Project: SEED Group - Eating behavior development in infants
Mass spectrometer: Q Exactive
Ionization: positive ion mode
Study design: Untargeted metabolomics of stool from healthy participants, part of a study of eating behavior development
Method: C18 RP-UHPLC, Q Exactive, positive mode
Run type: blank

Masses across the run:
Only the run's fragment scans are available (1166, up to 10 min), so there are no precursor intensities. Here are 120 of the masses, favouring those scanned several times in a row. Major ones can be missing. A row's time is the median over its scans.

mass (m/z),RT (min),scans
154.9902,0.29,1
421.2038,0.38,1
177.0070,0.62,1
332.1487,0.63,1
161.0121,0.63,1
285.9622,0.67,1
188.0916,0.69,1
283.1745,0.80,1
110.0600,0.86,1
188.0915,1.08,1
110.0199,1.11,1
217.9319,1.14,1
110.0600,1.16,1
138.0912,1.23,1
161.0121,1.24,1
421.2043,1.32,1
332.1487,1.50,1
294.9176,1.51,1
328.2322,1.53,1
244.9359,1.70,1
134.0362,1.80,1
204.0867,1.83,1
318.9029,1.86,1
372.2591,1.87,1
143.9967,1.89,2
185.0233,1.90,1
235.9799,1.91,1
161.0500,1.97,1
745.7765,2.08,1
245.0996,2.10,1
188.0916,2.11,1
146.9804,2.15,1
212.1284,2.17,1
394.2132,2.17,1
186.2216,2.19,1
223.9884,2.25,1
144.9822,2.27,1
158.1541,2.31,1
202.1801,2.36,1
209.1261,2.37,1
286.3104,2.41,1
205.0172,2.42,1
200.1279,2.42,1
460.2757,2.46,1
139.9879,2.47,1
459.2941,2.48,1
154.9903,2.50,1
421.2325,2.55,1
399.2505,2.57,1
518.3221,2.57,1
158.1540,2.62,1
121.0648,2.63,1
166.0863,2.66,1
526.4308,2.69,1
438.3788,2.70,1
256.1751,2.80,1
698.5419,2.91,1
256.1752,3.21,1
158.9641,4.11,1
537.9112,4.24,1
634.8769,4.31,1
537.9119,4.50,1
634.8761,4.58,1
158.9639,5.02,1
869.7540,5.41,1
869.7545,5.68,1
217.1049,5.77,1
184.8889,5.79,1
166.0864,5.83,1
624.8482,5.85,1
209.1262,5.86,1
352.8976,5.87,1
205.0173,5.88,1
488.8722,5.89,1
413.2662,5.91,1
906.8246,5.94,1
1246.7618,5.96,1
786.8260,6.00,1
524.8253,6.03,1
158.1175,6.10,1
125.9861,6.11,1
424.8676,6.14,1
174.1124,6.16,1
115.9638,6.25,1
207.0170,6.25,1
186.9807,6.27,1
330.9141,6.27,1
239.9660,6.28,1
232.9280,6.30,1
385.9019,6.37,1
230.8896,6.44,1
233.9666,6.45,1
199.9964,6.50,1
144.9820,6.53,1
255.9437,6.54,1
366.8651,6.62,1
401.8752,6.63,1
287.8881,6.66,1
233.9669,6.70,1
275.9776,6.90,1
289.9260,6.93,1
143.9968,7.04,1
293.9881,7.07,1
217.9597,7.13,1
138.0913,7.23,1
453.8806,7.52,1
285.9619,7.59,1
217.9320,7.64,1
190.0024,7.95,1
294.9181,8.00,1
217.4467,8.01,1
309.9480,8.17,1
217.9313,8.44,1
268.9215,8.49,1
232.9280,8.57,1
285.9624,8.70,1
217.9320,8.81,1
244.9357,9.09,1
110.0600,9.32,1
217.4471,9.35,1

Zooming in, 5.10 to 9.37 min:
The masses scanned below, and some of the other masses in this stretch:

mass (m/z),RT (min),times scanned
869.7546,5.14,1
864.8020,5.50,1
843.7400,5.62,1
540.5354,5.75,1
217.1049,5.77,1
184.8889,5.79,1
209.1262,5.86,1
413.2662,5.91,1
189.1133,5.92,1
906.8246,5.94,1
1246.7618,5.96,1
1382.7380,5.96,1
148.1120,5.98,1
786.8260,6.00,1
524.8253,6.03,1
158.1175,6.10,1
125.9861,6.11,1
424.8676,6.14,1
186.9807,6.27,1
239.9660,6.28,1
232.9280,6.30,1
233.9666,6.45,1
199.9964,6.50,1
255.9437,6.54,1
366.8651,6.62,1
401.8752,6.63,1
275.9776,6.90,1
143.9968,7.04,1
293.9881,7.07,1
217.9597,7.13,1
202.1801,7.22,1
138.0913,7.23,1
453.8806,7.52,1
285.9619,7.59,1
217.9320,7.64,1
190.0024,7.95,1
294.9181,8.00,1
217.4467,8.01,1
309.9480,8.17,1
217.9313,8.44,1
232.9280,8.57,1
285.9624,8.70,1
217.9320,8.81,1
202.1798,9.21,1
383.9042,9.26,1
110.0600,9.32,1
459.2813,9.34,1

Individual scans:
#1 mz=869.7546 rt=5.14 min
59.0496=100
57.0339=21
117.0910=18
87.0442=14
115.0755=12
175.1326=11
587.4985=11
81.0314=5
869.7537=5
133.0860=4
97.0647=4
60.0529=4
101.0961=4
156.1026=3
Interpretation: Best ion formula, uncertain: C54H102NaO6+.

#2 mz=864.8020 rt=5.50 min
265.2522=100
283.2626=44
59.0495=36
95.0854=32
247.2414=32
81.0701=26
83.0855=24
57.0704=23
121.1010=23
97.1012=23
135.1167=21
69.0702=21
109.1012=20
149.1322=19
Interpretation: Best ion formula, uncertain: C54H106NO6+.

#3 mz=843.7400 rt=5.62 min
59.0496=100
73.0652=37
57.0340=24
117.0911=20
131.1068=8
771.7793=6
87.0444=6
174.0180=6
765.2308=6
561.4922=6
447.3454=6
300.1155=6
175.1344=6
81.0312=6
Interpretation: By mass alone: 131.1068 C7H15O2+, 117.0911 C6H13O2+, 73.0652 C4H9O+, 59.0496 C3H7O+, 57.0340 C3H5O+. No formula scored well. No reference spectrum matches.

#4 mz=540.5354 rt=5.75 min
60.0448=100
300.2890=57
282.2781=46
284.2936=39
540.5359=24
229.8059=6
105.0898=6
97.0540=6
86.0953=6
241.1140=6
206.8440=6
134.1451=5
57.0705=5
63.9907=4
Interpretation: Best ion formula, uncertain: C34H70NO3+.

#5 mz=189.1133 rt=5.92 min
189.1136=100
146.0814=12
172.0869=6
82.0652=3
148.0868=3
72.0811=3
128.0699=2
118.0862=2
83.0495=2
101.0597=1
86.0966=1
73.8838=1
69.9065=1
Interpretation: Precursor loses NH3 to 172.0869. Ion formula C10H13N4+; adduct and structure open. This scan alone may not settle the call.

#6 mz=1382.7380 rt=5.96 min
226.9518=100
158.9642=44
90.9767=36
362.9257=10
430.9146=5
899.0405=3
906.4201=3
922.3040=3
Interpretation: Reads as salt cluster ion.

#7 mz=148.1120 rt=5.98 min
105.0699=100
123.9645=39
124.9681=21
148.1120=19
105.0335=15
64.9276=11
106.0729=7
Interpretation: Ion formula C10H14N+; adduct and structure open. This scan alone may not settle the call.

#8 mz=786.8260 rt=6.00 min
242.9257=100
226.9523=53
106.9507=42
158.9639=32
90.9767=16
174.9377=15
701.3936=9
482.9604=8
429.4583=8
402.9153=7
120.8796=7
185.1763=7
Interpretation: Reads as salt cluster ion (C11H7O18F6Na9K+).

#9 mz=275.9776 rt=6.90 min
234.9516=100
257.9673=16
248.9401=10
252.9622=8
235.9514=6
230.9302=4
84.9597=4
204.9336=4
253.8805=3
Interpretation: Reads as inorganic or metal-containing ion.

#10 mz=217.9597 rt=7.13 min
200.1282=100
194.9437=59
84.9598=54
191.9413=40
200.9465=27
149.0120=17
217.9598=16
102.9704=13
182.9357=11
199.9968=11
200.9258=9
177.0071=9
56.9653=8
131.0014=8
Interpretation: Reads as inorganic or metal-containing ion.

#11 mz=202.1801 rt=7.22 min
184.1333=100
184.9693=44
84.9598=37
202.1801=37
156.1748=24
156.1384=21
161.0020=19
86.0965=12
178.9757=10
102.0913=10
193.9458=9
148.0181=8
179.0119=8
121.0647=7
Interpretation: Precursor loses CH2O2 to 156.1748, C2H6O to 156.1384. C11H24NO2+; most likely C11H23NO2 as [M+H]+. No structure assigned. Much of the strong signal is not assigned to this ion.

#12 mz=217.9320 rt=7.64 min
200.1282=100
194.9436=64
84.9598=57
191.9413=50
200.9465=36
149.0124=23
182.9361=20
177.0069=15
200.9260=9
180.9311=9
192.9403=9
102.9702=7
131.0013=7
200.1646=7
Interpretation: Reads as inorganic or metal-containing ion.

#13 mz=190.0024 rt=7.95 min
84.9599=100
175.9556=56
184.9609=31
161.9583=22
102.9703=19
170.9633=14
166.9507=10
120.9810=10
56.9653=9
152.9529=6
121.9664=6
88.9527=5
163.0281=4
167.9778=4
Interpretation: Reads as inorganic or metal-containing ion.

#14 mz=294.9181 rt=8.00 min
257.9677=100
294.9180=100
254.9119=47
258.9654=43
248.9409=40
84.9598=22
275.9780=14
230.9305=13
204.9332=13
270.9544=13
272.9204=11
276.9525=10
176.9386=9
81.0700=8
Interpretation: Reads as inorganic or metal-containing ion.

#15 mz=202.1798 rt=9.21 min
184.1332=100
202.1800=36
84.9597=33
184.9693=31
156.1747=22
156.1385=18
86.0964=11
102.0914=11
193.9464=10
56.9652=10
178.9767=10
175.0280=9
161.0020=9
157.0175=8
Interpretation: Precursor loses CH2O2 to 156.1747, C2H6O to 156.1385. C11H24NO2+; most likely C11H23NO2 as [M+H]+. No structure assigned. Much of the strong signal is not assigned to this ion.

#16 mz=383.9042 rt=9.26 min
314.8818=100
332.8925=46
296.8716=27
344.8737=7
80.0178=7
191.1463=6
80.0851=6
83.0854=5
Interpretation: Reads as inorganic or metal-containing ion.

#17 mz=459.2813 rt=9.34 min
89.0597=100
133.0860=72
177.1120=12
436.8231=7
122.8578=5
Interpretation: Likely decaethylene glycol, OCCOCCOCCOCCOCCOCCOCCOCCOCCOCCO (C20H42O11, [M+H]+).
Possible structures for C20H42O11 [M+H]+ (probability):
decaethylene glycol, OCCOCCOCCOCCOCCOCCOCCOCCOCCOCCO, p=86%
none of these, p=14%

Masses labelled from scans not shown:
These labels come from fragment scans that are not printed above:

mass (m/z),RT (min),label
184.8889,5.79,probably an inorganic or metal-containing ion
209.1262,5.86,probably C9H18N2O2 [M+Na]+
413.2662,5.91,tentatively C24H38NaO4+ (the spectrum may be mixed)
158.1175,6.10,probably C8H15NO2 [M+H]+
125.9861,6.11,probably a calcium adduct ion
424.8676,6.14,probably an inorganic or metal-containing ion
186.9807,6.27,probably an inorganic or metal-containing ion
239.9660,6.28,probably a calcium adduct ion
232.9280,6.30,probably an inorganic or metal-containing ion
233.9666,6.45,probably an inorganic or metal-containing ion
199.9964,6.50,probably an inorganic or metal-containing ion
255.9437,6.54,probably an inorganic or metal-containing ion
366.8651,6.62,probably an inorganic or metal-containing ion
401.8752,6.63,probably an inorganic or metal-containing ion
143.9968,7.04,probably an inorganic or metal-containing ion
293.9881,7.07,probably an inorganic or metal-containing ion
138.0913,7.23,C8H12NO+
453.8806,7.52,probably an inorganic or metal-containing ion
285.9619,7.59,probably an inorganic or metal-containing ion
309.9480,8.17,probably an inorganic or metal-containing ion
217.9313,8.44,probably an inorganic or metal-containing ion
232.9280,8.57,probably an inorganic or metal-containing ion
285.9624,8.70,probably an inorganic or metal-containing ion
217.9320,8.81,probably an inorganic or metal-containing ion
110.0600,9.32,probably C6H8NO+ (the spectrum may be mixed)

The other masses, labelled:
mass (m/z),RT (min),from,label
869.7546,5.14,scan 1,tentatively C54H102NaO6+
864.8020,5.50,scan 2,tentatively C54H106NO6+
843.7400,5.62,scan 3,unassigned
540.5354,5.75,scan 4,tentatively C34H70NO3+
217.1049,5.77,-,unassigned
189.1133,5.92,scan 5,probably C10H13N4+
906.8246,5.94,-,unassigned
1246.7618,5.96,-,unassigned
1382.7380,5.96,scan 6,probably a salt cluster ion
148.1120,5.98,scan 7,probably C10H14N+
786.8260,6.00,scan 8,probably a salt cluster ion
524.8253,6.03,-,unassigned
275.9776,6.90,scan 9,probably an inorganic or metal-containing ion
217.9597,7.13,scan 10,probably an inorganic or metal-containing ion
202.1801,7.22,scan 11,probably C11H23NO2 [M+H]+ (the spectrum may be mixed)
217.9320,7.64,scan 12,probably an inorganic or metal-containing ion
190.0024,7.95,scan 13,probably an inorganic or metal-containing ion
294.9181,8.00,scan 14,probably an inorganic or metal-containing ion
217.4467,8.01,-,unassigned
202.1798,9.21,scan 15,probably C11H23NO2 [M+H]+ (the spectrum may be mixed)
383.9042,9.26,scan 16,probably an inorganic or metal-containing ion
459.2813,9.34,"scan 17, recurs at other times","likely decaethylene glycol, C20H42O11 [M+H]+, usually a lab contaminant (perhaps background, or a peak's tail)"